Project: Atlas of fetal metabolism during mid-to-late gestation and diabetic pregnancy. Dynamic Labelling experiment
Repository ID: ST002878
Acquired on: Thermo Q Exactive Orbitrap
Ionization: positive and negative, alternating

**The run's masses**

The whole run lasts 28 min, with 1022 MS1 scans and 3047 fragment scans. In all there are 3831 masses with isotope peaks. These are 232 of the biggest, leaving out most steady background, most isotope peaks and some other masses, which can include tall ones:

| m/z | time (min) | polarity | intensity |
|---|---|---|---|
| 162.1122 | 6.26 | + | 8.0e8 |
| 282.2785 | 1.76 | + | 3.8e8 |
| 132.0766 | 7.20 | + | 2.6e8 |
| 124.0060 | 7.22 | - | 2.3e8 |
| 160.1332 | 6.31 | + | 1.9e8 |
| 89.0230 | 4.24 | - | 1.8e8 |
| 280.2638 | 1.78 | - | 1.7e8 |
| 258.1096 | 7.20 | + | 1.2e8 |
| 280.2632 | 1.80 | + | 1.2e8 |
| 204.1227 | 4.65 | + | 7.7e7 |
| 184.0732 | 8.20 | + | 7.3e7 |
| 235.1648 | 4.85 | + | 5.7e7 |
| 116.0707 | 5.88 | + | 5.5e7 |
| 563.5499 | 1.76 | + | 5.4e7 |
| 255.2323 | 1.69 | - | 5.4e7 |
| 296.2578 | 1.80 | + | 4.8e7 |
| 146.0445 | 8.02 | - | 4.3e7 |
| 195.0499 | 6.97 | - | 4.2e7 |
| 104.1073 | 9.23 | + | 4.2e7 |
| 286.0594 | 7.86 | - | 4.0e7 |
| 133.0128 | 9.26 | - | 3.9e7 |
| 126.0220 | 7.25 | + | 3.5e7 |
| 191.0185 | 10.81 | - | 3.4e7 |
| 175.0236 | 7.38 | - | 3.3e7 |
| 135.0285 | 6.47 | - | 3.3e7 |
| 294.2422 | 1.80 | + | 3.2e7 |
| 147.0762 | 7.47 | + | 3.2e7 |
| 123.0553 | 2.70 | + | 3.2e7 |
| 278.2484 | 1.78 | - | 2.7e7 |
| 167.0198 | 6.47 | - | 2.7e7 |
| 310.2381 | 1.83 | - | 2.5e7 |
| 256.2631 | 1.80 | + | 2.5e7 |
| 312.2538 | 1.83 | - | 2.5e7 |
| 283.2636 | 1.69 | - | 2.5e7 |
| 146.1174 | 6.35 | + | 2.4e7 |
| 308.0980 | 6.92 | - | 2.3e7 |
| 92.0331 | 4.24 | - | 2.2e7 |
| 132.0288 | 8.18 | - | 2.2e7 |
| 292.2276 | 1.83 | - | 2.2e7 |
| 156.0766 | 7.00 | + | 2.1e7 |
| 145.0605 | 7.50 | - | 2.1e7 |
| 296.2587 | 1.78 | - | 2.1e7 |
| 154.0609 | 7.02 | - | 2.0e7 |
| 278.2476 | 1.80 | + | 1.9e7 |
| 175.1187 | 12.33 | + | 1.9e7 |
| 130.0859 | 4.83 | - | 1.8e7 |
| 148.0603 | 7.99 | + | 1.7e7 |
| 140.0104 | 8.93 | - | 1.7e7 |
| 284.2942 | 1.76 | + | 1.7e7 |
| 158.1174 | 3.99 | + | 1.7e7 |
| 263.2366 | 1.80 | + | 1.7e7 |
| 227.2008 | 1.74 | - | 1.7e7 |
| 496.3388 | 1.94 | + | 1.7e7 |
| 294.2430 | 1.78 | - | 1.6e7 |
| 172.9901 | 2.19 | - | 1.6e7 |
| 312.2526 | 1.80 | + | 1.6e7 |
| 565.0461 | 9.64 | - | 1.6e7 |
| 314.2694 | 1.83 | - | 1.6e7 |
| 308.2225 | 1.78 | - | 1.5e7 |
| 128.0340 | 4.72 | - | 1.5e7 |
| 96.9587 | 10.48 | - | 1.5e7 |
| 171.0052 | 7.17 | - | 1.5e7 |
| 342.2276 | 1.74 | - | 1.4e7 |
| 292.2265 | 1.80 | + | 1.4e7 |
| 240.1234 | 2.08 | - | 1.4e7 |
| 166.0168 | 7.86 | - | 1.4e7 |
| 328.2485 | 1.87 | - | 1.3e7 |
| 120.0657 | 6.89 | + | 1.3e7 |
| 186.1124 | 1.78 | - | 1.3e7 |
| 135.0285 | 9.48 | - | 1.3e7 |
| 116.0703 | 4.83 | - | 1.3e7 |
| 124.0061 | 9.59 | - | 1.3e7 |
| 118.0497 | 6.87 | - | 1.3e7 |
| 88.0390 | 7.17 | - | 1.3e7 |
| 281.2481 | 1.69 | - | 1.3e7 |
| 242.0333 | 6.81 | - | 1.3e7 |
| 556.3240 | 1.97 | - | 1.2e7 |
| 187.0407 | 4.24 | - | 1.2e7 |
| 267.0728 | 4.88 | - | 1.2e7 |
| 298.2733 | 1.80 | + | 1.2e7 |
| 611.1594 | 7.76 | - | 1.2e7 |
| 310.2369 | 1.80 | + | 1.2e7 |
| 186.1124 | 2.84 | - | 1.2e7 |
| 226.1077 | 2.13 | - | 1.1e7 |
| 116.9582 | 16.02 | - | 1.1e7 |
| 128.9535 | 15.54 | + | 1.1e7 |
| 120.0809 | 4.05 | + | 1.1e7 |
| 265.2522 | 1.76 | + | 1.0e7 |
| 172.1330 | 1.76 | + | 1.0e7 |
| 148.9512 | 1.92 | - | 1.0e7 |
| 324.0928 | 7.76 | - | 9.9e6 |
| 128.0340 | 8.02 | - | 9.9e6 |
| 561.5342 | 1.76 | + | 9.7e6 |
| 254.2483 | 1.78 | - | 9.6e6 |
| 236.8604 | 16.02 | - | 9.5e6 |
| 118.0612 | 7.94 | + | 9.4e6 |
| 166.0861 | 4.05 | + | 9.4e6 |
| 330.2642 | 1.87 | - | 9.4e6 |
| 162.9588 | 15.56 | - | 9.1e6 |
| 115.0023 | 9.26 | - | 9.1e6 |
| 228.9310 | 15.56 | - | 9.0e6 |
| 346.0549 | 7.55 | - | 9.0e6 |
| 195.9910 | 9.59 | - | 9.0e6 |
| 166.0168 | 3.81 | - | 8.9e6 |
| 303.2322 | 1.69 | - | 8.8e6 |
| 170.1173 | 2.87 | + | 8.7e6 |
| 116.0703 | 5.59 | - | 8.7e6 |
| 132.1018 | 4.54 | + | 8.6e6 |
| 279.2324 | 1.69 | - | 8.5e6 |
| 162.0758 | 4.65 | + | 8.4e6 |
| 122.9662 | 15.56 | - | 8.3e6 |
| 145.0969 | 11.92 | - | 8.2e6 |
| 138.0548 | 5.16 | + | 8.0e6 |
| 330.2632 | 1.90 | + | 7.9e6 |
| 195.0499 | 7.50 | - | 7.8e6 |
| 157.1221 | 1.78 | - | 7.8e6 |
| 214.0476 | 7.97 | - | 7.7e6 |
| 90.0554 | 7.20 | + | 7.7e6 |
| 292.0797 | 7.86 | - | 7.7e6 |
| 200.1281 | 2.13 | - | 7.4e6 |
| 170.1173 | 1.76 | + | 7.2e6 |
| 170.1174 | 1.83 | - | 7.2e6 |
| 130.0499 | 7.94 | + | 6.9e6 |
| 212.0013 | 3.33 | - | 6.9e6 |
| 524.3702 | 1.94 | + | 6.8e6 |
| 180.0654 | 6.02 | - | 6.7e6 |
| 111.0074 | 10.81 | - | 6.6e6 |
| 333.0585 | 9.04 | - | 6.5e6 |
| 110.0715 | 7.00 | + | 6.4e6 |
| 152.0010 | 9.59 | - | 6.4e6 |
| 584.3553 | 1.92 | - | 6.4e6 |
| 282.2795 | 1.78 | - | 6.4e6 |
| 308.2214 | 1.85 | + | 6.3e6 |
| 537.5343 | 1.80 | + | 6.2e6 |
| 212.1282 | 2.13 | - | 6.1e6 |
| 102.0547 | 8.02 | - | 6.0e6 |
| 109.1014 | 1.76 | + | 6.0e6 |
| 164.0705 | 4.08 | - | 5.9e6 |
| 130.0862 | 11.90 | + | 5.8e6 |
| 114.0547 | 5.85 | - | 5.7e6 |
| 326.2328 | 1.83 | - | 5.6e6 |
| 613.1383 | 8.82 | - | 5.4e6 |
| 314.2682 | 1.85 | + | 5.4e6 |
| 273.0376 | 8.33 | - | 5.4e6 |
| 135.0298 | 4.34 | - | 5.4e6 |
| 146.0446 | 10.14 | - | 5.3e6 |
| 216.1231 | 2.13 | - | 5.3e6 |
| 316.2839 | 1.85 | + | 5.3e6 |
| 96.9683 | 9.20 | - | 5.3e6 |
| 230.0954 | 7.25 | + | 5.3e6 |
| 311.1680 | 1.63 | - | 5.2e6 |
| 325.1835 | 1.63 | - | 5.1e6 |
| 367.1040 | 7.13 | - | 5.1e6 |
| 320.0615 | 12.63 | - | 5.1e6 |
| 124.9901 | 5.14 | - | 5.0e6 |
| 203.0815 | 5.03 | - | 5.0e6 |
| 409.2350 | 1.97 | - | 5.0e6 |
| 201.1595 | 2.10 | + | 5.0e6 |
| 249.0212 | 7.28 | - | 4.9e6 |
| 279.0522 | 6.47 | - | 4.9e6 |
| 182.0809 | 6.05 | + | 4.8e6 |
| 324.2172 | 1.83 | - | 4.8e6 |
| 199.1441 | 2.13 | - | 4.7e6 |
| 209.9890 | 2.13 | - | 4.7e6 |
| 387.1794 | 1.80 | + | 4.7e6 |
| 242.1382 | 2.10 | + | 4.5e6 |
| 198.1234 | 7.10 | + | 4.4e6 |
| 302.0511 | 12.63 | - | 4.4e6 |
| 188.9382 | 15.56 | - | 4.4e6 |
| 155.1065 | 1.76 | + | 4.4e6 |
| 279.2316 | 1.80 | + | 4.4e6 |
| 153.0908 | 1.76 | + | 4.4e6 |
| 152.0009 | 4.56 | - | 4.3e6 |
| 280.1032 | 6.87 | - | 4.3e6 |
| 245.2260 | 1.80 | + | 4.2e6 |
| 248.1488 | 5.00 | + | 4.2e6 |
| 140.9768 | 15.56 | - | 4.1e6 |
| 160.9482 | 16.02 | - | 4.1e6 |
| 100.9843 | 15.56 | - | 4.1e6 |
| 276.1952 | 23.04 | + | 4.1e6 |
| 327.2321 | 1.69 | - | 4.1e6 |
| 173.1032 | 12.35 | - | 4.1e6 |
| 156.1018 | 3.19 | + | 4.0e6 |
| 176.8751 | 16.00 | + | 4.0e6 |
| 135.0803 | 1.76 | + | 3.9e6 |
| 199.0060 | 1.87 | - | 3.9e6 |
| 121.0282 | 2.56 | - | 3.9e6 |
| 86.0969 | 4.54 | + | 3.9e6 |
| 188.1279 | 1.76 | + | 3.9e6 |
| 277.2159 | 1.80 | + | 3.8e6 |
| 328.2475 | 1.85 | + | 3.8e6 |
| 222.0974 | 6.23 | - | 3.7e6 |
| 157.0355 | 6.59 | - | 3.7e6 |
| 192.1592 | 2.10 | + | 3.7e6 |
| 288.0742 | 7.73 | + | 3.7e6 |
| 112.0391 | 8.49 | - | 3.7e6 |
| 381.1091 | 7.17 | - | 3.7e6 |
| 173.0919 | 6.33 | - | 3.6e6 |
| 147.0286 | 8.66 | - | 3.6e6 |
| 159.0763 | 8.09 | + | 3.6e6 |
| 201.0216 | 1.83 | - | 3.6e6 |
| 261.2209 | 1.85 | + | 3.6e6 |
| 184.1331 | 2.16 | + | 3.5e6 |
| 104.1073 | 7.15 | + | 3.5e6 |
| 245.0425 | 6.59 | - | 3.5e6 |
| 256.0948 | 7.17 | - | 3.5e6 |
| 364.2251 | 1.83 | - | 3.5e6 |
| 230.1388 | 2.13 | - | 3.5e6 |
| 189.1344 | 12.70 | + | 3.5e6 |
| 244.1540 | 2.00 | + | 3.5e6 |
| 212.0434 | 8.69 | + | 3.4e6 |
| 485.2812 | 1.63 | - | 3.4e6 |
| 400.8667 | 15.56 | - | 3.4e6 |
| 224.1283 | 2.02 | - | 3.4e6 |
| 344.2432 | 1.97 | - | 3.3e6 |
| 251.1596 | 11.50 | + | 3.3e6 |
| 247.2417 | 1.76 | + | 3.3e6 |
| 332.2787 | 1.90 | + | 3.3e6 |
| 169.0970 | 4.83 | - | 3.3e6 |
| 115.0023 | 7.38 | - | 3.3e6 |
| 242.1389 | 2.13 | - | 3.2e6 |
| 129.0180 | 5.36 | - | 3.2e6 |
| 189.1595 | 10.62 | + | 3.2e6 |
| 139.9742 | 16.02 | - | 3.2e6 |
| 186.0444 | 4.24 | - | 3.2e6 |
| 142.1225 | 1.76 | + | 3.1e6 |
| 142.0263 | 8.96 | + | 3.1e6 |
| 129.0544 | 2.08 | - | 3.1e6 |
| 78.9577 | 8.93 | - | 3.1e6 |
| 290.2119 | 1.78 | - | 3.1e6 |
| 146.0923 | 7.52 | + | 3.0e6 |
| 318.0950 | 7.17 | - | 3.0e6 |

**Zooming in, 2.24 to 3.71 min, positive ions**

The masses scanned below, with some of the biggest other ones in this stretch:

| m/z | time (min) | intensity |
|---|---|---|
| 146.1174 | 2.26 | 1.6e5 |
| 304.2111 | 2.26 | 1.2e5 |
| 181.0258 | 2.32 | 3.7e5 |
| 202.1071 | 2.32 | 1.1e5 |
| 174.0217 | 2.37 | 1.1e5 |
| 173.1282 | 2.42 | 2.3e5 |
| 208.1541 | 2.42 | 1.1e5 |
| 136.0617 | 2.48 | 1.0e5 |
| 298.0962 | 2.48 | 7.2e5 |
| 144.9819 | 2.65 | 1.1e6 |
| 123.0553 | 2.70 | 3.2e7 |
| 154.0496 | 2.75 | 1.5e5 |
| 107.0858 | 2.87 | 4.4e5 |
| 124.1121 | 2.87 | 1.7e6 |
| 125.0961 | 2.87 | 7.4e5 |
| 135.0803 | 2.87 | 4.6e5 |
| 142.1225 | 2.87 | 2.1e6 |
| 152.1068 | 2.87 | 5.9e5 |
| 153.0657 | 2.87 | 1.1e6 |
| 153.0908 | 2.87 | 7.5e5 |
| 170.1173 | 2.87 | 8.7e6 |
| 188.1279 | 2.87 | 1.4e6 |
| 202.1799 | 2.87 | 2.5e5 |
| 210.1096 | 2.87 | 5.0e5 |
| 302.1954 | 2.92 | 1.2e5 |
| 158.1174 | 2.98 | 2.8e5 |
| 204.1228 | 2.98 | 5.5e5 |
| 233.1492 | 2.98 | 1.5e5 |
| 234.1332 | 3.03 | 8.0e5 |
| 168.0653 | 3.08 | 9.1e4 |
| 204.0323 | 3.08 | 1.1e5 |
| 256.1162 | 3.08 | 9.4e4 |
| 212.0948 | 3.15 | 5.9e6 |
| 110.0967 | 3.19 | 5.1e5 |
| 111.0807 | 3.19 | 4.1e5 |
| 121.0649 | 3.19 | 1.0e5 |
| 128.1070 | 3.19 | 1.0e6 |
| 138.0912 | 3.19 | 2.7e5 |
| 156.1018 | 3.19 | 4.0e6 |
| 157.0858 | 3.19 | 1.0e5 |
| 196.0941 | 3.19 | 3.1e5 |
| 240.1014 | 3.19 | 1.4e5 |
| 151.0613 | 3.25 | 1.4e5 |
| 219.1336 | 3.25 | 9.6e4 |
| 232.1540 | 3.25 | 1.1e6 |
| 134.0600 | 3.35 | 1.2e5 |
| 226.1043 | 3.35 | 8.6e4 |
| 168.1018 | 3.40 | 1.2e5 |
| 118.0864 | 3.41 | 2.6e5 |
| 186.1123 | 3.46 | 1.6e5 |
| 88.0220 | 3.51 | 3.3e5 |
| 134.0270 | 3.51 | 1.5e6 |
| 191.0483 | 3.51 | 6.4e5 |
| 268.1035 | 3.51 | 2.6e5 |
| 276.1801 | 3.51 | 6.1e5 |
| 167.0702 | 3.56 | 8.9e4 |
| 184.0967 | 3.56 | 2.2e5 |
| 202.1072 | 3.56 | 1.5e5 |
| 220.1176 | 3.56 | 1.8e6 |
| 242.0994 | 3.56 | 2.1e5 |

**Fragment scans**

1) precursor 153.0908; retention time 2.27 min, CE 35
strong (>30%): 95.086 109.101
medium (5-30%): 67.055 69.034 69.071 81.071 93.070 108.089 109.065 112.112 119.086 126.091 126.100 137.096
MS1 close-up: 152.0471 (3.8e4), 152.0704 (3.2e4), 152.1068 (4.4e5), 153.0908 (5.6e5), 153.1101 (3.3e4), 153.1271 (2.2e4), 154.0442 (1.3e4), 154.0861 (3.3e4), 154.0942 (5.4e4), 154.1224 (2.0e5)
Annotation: The ion is C9H13O2+. (p = 0.99).
Annotated peaks:
- 109.101: C8H13+
- 109.065: C7H9O+
- 95.086: C7H11+
- 93.070: C7H9+
- 81.071: C6H9+
- 69.071: C5H9+
- 69.034: C4H5O+
- 67.055: C5H7+

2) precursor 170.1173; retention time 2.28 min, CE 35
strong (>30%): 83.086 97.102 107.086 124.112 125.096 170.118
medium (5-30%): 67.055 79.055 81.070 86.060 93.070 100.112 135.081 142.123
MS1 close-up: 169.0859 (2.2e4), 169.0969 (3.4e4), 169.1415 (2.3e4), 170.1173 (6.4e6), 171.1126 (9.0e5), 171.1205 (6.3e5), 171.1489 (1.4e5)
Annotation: The ion is C9H16NO2+. (p = 1.00).
Structure candidates for C9H17NO3 [M+H-H2O]+, most likely first:
- 9-amino-9-oxononanoic acid, NC(=O)CCCCCCCC(=O)O (10%)
- other (90%)
Annotated peaks:
- 170.118: precursor
- 142.123: C8H16NO+
- 135.081: C9H11O+
- 125.096: C8H13O+
- 124.112: C8H14N+
- 107.086: C8H11+
- 100.112: C6H14N+
- 97.102: C7H13+
- 93.070: C7H9+
- 86.060: C4H8NO+
- 83.086: C6H11+
- 81.070: C6H9+
- 79.055: C6H7+
- 67.055: C5H7+

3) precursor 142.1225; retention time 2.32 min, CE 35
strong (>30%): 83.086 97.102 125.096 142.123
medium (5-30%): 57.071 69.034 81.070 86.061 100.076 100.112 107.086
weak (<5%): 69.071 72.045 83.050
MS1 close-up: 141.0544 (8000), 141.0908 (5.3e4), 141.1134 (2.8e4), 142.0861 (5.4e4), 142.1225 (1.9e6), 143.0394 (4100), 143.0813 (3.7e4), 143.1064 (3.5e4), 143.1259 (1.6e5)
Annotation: Comes out with scan 2, which has this ion among its fragments, so it may be a piece broken off in the ion source. Without that clue: The ion is C8H16NO+. (p = 1.00).
Annotated peaks:
- 142.123: precursor
- 125.096: C8H13O+
- 107.086: C8H11+
- 100.112: C6H14N+
- 100.076: C5H10NO+
- 97.102: C7H13+
- 86.061: C4H8NO+
- 83.086: C6H11+
- 81.070: C6H9+
- 69.071: C5H9+
- 69.034: C4H5O+
- 57.071: C4H9+

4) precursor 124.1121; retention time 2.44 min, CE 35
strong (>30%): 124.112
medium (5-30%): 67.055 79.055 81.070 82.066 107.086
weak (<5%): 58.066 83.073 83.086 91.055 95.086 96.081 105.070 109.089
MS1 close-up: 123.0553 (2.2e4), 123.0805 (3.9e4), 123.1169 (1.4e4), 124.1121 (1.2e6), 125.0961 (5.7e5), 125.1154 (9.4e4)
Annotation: Elutes with scan 2, whose fragments include this mass, so it may be a piece formed before the scan. Going by this scan only: The ion is C8H14N+. (p = 0.95).
Annotated peaks:
- 124.112: precursor
- 107.086: C8H11+
- 96.081: C6H10N+
- 83.086: C6H11+
- 82.066: C5H8N+
- 81.070: C6H9+
- 79.055: C6H7+
- 67.055: C5H7+
- 58.066: C3H8N+

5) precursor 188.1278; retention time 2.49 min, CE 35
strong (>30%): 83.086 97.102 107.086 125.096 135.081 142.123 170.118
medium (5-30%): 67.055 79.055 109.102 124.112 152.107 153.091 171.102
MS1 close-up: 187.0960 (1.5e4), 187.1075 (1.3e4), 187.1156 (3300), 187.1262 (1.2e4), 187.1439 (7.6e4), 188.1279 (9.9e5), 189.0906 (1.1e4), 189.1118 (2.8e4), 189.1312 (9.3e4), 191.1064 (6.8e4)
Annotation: [M+H]+ of C9H17NO3; best candidate, uncertain: 9-amino-9-oxononanoic acid, NC(=O)CCCCCCCC(=O)O. (p = 0.53). Class: Fatty Acyls.
Structure candidates for C9H17NO3 [M+H]+, most likely first:
- 9-amino-9-oxononanoic acid, NC(=O)CCCCCCCC(=O)O (53%)
- 8-amino-7-oxononanoic acid, CC(N)C(=O)CCCCCC(=O)O (7%)
- 8-amino-2-methyl-8-oxooctanoic acid, CC(CCCCCC(N)=O)C(=O)O (5%)
- other (35%)
Annotated peaks:
- 171.102: C9H15O3+
- 170.118: C9H16NO2+
- 153.091: C9H13O2+
- 152.107: C9H14NO+
- 142.123: C8H16NO+
- 135.081: C9H11O+
- 125.096: C8H13O+
- 124.112: C8H14N+
- 109.102: C8H13+
- 107.086: C8H11+
- 97.102: C7H13+
- 83.086: C6H11+
- 79.055: C6H7+
- 67.055: C5H7+

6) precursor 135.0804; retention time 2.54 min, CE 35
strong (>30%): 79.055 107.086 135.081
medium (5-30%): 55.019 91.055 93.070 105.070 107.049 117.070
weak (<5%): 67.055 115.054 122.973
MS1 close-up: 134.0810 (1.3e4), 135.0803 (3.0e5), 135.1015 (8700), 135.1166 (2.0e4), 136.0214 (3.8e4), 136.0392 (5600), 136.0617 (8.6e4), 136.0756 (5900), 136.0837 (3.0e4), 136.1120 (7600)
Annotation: Elutes with scan 5, which has this ion among its fragments, so it may be a piece formed before the scan. Without that clue: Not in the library, but it fragments like 4-Phenyl-3-buten-2-one (CC(=O)C=Cc1ccccc1) offset by -12.0000 = -C. (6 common, 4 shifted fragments) That gives C9H10O ([M+H]+). The formula is firmer than the structure.
Annotated peaks:
- 135.081: precursor
- 117.070: C9H9+
- 107.086: C8H11+
- 107.049: C7H7O+
- 105.070: C8H9+
- 93.070: C7H9+
- 91.055: C7H7+
- 79.055: C6H7+
- 67.055: C5H7+
- 55.019: C3H3O+

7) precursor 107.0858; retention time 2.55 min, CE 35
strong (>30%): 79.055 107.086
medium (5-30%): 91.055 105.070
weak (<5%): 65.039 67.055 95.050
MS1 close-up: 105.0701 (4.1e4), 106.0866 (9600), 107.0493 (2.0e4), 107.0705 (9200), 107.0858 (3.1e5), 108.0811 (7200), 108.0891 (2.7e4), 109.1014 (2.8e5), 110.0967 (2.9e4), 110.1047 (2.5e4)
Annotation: Comes out with scan 5, whose fragments include this mass, so it may be a piece broken off in the ion source. From this scan alone: The ion is C8H11+. (p = 1.00).
Structure candidates for C8H12O [M+H-H2O]+, most likely first:
- 2,5-dimethylcyclohexa-2,4-dien-1-ol, CC1=CC=C(C)C(O)C1 (7%)
- 1,5-dimethylcyclohexa-2,4-dien-1-ol, CC1=CC=CC(C)(O)C1 (6%)
- 1,4-dimethylcyclohexa-2,4-dien-1-ol, CC1=CCC(C)(O)C=C1 (5%)
- other (82%)
Annotated peaks:
- 107.086: precursor
- 91.055: C7H7+
- 79.055: C6H7+

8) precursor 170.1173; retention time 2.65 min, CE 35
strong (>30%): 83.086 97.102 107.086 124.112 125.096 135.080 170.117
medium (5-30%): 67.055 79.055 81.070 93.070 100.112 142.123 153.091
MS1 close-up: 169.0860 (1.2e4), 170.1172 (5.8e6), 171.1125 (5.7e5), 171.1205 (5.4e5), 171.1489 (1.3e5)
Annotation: Elutes with scan 5, and the two masses fit one molecule, C9H17NO3, as [M+H]+ there and [M+H-H2O]+ here. So this ion is probably C9H16NO2+.
Structure candidates for C9H17NO3 [M+H-H2O]+, most likely first:
- 9-amino-9-oxononanoic acid, NC(=O)CCCCCCCC(=O)O (10%)
- other (90%)
Annotated peaks:
- 170.117: precursor
- 153.091: C9H13O2+
- 142.123: C8H16NO+
- 135.080: C9H11O+
- 125.096: C8H13O+
- 124.112: C8H14N+
- 107.086: C8H11+
- 100.112: C6H14N+
- 97.102: C7H13+
- 93.070: C7H9+
- 83.086: C6H11+
- 81.070: C6H9+
- 79.055: C6H7+
- 67.055: C5H7+

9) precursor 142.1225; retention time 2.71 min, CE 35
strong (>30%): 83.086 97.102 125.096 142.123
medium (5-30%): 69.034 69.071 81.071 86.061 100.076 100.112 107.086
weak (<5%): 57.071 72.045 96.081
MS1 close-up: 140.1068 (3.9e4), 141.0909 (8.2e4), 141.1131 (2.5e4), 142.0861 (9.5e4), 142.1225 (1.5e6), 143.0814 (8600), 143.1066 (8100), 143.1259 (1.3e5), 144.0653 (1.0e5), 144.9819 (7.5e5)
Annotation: This mass peaks at the same time as that of scan 5, whose fragments include this mass, so it may be a piece formed before the scan. Without that clue: The ion is C8H16NO+. (p = 1.00).
Annotated peaks:
- 142.123: precursor
- 125.096: C8H13O+
- 107.086: C8H11+
- 100.112: C6H14N+
- 100.076: C5H10NO+
- 97.102: C7H13+
- 96.081: C6H10N+
- 86.061: C4H8NO+
- 83.086: C6H11+
- 81.071: C6H9+
- 72.045: C3H6NO+
- 69.071: C5H9+
- 69.034: C4H5O+
- 57.071: C4H9+

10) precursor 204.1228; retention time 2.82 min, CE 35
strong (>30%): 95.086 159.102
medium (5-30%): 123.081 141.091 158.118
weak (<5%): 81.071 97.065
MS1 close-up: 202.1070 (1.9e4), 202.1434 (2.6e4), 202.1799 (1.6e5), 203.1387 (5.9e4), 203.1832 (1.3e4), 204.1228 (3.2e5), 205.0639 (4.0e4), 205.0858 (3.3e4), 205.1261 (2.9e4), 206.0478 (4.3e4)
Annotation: The ion is C9H18NO4+. (p = 0.99).
Annotated peaks:
- 159.102: C8H15O3+
- 158.118: C8H16NO2+
- 141.091: C8H13O2+
- 123.081: C8H11O+
- 95.086: C7H11+

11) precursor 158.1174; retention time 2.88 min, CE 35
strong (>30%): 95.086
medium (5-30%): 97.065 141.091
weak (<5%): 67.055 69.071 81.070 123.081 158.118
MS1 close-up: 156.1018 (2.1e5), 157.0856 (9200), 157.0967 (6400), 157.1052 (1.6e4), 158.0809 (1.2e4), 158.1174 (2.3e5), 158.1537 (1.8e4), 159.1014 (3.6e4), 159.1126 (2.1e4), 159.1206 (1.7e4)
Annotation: Comes out with scan 10, which has this ion among its fragments, so it may be a piece broken off in the ion source. From this scan alone: The ion is C8H16NO2+. (p = 1.00).
Annotated peaks:
- 158.118: precursor
- 141.091: C8H13O2+
- 97.065: C6H9O+
- 95.086: C7H11+
- 67.055: C5H7+

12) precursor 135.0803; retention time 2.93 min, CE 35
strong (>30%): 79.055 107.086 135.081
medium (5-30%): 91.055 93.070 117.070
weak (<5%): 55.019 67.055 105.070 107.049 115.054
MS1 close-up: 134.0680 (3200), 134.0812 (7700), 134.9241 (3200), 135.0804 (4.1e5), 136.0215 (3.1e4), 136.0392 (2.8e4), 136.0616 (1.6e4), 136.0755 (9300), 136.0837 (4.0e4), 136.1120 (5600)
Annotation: This mass peaks at the same time as that of scan 5, which has this ion among its fragments, so it may be a piece broken off in the ion source. Going by this scan only: The ion is C9H11O+. Possibly formed in the source. (p = 1.00).
Annotated peaks:
- 135.081: precursor
- 117.070: C9H9+
- 107.086: C8H11+
- 107.049: C7H7O+
- 105.070: C8H9+
- 93.070: C7H9+
- 91.055: C7H7+
- 79.055: C6H7+
- 67.055: C5H7+

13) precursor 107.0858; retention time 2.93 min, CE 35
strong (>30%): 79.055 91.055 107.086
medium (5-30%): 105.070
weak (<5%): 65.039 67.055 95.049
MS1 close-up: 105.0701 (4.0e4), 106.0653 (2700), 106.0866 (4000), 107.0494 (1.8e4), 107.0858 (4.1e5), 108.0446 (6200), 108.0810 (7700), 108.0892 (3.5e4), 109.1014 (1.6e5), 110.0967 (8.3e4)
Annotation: This mass peaks at the same time as that of scan 5, which has this ion among its fragments, so it may be a piece formed before the scan. Without that clue: The ion is C8H11+. Possibly formed in the source. (p = 1.00).
Annotated peaks:
- 107.086: precursor
- 91.055: C7H7+
- 79.055: C6H7+

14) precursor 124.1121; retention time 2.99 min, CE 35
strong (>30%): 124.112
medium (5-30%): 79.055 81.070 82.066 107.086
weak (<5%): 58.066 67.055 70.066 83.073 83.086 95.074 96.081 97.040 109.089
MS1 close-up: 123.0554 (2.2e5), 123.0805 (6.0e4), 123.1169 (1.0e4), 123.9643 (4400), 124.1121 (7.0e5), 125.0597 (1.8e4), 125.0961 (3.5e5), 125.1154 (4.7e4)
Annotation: This mass peaks at the same time as that of scan 5, which has this ion among its fragments, so it may be a piece formed before the scan. Without that clue: The ion is C8H14N+. (p = 0.95).
Annotated peaks:
- 124.112: precursor
- 107.086: C8H11+
- 96.081: C6H10N+
- 83.086: C6H11+
- 82.066: C5H8N+
- 81.070: C6H9+
- 79.055: C6H7+
- 70.066: C4H8N+
- 67.055: C5H7+
- 58.066: C3H8N+

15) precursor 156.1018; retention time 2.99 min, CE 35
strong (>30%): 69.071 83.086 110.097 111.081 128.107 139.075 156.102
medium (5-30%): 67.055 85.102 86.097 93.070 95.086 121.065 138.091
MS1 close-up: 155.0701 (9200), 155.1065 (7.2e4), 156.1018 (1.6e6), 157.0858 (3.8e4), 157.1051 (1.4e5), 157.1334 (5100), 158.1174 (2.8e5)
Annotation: The ion is C8H14NO2+. (p = 1.00).
Annotated peaks:
- 156.102: precursor
- 139.075: C8H11O2+
- 138.091: C8H12NO+
- 128.107: C7H14NO+
- 121.065: C8H9O+
- 111.081: C7H11O+
- 110.097: C7H12N+
- 95.086: C7H11+
- 93.070: C7H9+
- 86.097: C5H12N+
- 85.102: C6H13+
- 83.086: C6H11+
- 69.071: C5H9+
- 67.055: C5H7+

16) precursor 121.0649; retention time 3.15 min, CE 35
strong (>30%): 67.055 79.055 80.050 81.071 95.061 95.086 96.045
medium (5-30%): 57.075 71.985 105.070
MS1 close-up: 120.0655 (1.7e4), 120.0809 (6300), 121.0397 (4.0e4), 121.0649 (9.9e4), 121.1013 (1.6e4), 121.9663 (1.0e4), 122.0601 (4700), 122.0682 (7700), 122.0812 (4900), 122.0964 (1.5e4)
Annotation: Elutes with scan 15, whose fragments include this mass, so it may be a piece broken off in the ion source. From this scan alone: The ion is C8H9O+. This ion alone may not settle the call. Some main peaks are unassigned, so the spectrum may be mixed.

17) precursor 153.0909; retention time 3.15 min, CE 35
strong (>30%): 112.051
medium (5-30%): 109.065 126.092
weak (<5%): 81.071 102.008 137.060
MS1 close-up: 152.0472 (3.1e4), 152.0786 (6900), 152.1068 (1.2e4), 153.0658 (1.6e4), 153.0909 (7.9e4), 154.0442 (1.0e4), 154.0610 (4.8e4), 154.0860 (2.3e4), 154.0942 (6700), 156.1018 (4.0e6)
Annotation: This mass peaks at the same time as that of scan 5, which has this ion among its fragments, so it may be a piece formed before the scan. Going by this scan only: Ion formula probably C9H13O2+.

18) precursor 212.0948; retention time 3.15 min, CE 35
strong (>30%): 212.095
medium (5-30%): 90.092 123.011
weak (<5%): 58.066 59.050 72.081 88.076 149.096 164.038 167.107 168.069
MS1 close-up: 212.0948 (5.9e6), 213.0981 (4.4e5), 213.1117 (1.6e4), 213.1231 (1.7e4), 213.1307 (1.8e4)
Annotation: The ion is C7H18NO4S+. (p = 1.00). Class: Organic sulfonic acids and derivatives.
Annotated peaks:
- 212.095: precursor
- 168.069: C5H14NO3S+
- 164.038: C5H10NO3S+
- 123.011: C3H7O3S+
- 90.092: C4H12NO+
- 88.076: C4H10NO+
- 72.081: C4H10N+
- 59.050: C3H7O+
- 58.066: C3H8N+

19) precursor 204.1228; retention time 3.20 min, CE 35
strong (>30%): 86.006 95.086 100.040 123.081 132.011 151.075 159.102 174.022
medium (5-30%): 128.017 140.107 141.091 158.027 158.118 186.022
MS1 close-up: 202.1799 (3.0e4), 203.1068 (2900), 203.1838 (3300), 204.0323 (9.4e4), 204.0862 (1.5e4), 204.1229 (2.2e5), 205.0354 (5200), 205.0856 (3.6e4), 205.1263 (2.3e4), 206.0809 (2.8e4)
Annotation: The ion is C9H18NO4+. (p = 0.97).
Annotated peaks:
- 159.102: C8H15O3+
- 158.118: C8H16NO2+
- 151.075: C9H11O2+
- 141.091: C8H13O2+
- 140.107: C8H14NO+
- 123.081: C8H11O+
- 100.040: C4H6NO2+
- 95.086: C7H11+

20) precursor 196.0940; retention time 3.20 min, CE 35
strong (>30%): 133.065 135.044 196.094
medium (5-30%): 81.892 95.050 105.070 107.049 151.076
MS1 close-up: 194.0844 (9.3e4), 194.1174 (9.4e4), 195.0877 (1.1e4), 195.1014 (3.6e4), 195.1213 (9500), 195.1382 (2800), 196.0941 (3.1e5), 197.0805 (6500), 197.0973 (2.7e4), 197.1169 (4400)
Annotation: Ion formula probably C8H15NNaO3+. This ion alone may not settle the call.

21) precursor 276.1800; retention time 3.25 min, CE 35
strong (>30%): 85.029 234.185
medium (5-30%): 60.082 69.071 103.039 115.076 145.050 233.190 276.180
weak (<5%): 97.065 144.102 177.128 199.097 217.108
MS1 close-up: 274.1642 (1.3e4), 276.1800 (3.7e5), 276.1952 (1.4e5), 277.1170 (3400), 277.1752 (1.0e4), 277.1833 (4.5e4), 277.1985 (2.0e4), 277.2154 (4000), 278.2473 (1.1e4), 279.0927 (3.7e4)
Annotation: Lipid: CAR 6:0;O (C13H25NO5, [M+H]+).
Annotated peaks:
- 276.180: precursor
- 217.108: C10H17O5+
- 145.050: C6H9O4+
- 115.076: C6H11O2+
- 103.039: C4H7O3+
- 85.029: C4H5O2+
- 69.071: C5H9+
- 60.082: C3H10N+

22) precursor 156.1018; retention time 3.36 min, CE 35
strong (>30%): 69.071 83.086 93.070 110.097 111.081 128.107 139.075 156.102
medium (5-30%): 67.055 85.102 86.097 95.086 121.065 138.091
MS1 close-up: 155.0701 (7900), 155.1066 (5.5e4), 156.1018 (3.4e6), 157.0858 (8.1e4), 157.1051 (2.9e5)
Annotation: The ion is C8H14NO2+. (p = 1.00).
Annotated peaks:
- 156.102: precursor
- 139.075: C8H11O2+
- 138.091: C8H12NO+
- 128.107: C7H14NO+
- 121.065: C8H9O+
- 111.081: C7H11O+
- 110.097: C7H12N+
- 95.086: C7H11+
- 93.070: C7H9+
- 86.097: C5H12N+
- 85.102: C6H13+
- 83.086: C6H11+
- 69.071: C5H9+
- 67.055: C5H7+

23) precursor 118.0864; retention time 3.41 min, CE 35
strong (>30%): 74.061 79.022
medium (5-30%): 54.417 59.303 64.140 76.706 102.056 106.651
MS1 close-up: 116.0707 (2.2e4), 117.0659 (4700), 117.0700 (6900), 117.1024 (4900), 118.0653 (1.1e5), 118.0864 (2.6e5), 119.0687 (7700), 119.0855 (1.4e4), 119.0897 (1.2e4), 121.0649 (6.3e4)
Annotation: The ion is C5H12NO2+. Some main peaks are unassigned, so the spectrum may be mixed.

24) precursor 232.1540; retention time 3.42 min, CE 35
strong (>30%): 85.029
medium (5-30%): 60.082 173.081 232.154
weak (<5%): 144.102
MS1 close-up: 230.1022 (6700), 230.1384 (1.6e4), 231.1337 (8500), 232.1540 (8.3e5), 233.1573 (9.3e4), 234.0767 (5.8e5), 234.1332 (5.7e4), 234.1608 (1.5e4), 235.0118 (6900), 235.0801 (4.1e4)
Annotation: [M]+ of CAR 4:0, C11H22NO4; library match, given at the level the spectrum supports. The spectrum gives chain length, not branching or attachment site.
Annotated peaks:
- 232.154: precursor
- 173.081: C8H13O4+
- 144.102: C7H14NO2+
- 85.029: C4H5O2+
- 60.082: C3H10N+

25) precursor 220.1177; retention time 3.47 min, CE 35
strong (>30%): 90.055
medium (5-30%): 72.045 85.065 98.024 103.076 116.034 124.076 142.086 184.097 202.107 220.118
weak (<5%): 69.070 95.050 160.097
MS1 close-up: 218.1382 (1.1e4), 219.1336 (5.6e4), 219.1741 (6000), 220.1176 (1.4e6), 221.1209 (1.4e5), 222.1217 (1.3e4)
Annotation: [M+H]+ of pantothenic acid (C9H17NO5); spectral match. CC(C)(CO)C(O)C(=O)NCCC(=O)O. Belongs to Organic oxygen compounds / Organooxygen compounds.
Annotated peaks:
- 220.118: precursor
- 202.107: C9H16NO4+
- 184.097: C9H14NO3+
- 160.097: C7H14NO3+ (piece *CNC(=O)C(O)C(C)(C)CO)
- 142.086: C7H12NO2+
- 124.076: C7H10NO+
- 116.034: C4H6NO3+ (piece *C(=O)NCCC(=O)O)
- 103.076: C5H11O2+ (piece *C(O)C(C)(C)CO)
- 98.024: C4H4NO2+
- 95.050: C6H7O+
- 90.055: C3H8NO2+
- 85.065: C5H9O+
- 72.045: C3H6NO+
- 69.070: C5H9+

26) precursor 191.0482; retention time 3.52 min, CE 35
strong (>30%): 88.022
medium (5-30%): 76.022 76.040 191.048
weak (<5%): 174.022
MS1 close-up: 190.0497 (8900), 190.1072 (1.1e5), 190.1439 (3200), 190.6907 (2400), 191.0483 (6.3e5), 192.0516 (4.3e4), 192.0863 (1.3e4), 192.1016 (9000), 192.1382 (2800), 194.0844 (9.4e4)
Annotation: Likely formula C6H10N2O3S ([M+H]+, ion C6H11N2O3S+). (p = 1.00). Class: Carboxylic acids and derivatives.
Structure candidates for C6H10N2O3S [M+H]+, most likely first:
- 2-[[(4R)-1,3-thiazolidine-4-carbonyl]amino]acetic acid, O=C(O)CNC(=O)C1CSCN1 (in silico) (19%)
- other (81%)
Annotated peaks:
- 191.048: precursor
- 174.022: C6H8NO3S+
- 88.022: C3H6NS+
- 76.040: C2H6NO2+
- 76.022: C2H6NS+

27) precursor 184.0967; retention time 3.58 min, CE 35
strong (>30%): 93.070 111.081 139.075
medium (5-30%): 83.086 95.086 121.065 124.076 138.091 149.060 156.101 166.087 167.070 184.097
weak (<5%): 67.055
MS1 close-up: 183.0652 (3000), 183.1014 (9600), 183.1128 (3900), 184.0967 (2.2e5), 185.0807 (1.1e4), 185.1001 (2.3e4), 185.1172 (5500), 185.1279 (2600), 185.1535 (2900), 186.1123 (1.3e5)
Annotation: Elutes with scan 25, whose fragments include this mass, so it may be a piece formed before the scan. Going by this scan only: The ion is C9H14NO3+. (p = 0.99).
Annotated peaks:
- 184.097: precursor
- 167.070: C9H11O3+
- 166.087: C9H12NO2+
- 156.101: C8H14NO2+
- 149.060: C9H9O2+
- 139.075: C8H11O2+
- 138.091: C8H12NO+
- 124.076: C7H10NO+
- 121.065: C8H9O+
- 111.081: C7H11O+
- 95.086: C7H11+
- 93.070: C7H9+
- 83.086: C6H11+
- 67.055: C5H7+

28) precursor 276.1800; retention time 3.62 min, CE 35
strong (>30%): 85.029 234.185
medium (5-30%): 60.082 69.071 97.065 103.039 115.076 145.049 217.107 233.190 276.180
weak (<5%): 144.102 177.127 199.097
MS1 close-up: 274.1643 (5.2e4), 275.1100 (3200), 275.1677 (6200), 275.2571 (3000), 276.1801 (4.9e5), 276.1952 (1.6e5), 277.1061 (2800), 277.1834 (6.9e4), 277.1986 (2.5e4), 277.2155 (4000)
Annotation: CAR 6:0;O, C13H25NO5, [M+H]+; acylcarnitine by its class-specific fragments.
Annotated peaks:
- 276.180: precursor
- 217.107: C10H17O5+
- 145.049: C6H9O4+
- 144.102: C7H14NO2+
- 115.076: C6H11O2+
- 103.039: C4H7O3+
- 97.065: C6H9O+
- 85.029: C4H5O2+
- 69.071: C5H9+
- 60.082: C3H10N+

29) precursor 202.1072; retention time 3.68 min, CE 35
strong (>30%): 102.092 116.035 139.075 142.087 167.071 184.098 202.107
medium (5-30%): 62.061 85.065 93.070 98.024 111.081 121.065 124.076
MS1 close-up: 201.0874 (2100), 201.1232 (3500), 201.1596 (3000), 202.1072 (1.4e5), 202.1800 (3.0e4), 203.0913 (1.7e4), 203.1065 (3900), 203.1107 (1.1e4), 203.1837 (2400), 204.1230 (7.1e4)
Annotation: This mass peaks at the same time as that of scan 25, and together they fit one molecule, C9H17NO5, as [M+H]+ there and [M+H-H2O]+ here. The ion is then C9H16NO4+.
Annotated peaks:
- 202.107: precursor
- 184.098: C9H14NO3+
- 167.071: C9H11O3+
- 142.087: C7H12NO2+
- 139.075: C8H11O2+
- 124.076: C7H10NO+
- 121.065: C8H9O+
- 116.035: C4H6NO3+
- 111.081: C7H11O+
- 102.092: C5H12NO+
- 98.024: C4H4NO2+
- 93.070: C7H9+
- 85.065: C5H9O+
- 62.061: C2H8NO+

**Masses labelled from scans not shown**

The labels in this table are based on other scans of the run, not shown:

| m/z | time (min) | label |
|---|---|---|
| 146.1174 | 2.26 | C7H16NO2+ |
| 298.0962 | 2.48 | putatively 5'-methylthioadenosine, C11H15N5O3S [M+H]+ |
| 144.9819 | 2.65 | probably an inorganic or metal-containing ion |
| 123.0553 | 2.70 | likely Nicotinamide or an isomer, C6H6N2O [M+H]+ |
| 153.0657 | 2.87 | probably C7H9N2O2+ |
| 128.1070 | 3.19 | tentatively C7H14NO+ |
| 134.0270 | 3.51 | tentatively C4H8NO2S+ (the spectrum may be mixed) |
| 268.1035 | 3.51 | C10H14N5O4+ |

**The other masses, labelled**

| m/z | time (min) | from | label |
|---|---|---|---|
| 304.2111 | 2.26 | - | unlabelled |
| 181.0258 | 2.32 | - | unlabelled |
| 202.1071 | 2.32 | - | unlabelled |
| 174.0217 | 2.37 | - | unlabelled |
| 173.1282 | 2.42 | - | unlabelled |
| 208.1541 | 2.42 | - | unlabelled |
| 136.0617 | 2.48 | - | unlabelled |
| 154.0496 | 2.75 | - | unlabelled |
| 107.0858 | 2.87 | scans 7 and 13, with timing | C8H11+, probably an in-source fragment of the molecule that gives 188.1279 (tentatively 9-amino-9-oxononanoic acid) |
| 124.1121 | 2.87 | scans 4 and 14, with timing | C8H14N+, probably an in-source fragment of the molecule that gives 188.1279 (tentatively 9-amino-9-oxononanoic acid) |
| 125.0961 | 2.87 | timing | probably an in-source fragment of the molecule that gives 188.1279 (tentatively 9-amino-9-oxononanoic acid) |
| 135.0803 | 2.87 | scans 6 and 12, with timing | C9H11O+, probably an in-source fragment of the molecule that gives 188.1279 (tentatively 9-amino-9-oxononanoic acid) |
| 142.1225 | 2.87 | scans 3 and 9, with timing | C8H16NO+, probably an in-source fragment of the molecule that gives 188.1279 (tentatively 9-amino-9-oxononanoic acid) |
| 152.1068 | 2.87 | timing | probably [M+H-2H2O]+ of the molecule that gives 188.1279 (tentatively 9-amino-9-oxononanoic acid) |
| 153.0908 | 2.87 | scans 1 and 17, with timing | C9H13O2+, probably an in-source fragment of the molecule that gives 188.1279 (tentatively 9-amino-9-oxononanoic acid) |
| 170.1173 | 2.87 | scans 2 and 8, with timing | probably [M+H-H2O]+ of the molecule that gives 188.1279 (tentatively 9-amino-9-oxononanoic acid) |
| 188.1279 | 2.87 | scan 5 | tentatively 9-amino-9-oxononanoic acid, C9H17NO3 [M+H]+ |
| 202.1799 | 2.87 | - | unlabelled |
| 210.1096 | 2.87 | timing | probably [M+Na]+ of the molecule that gives 188.1279 (tentatively 9-amino-9-oxononanoic acid) |
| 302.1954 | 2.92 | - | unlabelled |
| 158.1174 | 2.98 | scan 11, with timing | C8H16NO2+, probably an in-source fragment of the molecule that gives 204.1228 (C9H18NO4+) |
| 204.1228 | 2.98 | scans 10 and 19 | C9H18NO4+ |
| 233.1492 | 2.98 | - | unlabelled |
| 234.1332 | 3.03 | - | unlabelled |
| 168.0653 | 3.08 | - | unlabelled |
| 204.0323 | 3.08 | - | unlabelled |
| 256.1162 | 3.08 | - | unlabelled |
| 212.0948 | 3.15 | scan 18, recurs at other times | C7H18NO4S+ (perhaps background, or a peak's tail) |
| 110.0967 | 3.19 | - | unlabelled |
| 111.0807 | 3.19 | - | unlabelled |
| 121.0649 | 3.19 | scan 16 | probably C8H9O+ (the spectrum may be mixed) |
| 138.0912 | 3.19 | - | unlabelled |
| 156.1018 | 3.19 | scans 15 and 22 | C8H14NO2+ |
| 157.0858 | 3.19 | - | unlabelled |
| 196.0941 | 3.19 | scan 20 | tentatively C8H15NNaO3+ |
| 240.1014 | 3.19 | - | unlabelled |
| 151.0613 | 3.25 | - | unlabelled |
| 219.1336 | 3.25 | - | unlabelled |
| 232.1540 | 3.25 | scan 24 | putatively CAR 4:0, C11H22NO4 [M]+ |
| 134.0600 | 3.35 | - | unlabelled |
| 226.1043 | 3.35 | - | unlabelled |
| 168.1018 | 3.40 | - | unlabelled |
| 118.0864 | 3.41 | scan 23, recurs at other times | probably C5H12NO2+ (the spectrum may be mixed) (perhaps background, or a peak's tail) |
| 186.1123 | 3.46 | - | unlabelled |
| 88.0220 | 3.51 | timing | probably an in-source fragment of the molecule that gives 191.0483 (C6H10N2O3S) |
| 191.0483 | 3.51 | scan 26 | probably C6H10N2O3S [M+H]+ |
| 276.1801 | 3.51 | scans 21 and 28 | CAR 6:0;O, C13H25NO5 [M+H]+ |
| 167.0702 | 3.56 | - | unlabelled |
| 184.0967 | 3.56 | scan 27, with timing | C9H14NO3+, probably an in-source fragment of the molecule that gives 220.1176 (putatively pantothenic acid) |
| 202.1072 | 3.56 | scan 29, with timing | probably [M+H-H2O]+ of the molecule that gives 220.1176 (putatively pantothenic acid) |
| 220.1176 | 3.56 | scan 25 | putatively pantothenic acid, C9H17NO5 [M+H]+ |
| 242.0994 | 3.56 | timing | probably [M+Na]+ of the molecule that gives 220.1176 (putatively pantothenic acid) |

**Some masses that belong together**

- At 2.87 min, 10 masses probably come from one molecule, tentatively 9-amino-9-oxononanoic acid (C9H17NO3): 188.1279 [M+H]+, 210.1096 [M+Na]+, 170.1173 [M+H-H2O]+, 152.1068 [M+H-2H2O]+, 107.0858 fragment, 124.1121 fragment, 125.0961 fragment, 135.0803 fragment, 142.1225 fragment and 153.0908 fragment.
- At 3.51 min, 2 masses probably come from one molecule, C6H10N2O3S: 191.0483 [M+H]+ and 88.0220 fragment.
- At 3.56 min, 4 masses probably come from one molecule, putatively pantothenic acid (C9H17NO5): 220.1176 [M+H]+, 242.0994 [M+Na]+, 202.1072 [M+H-H2O]+ and 184.0967 fragment.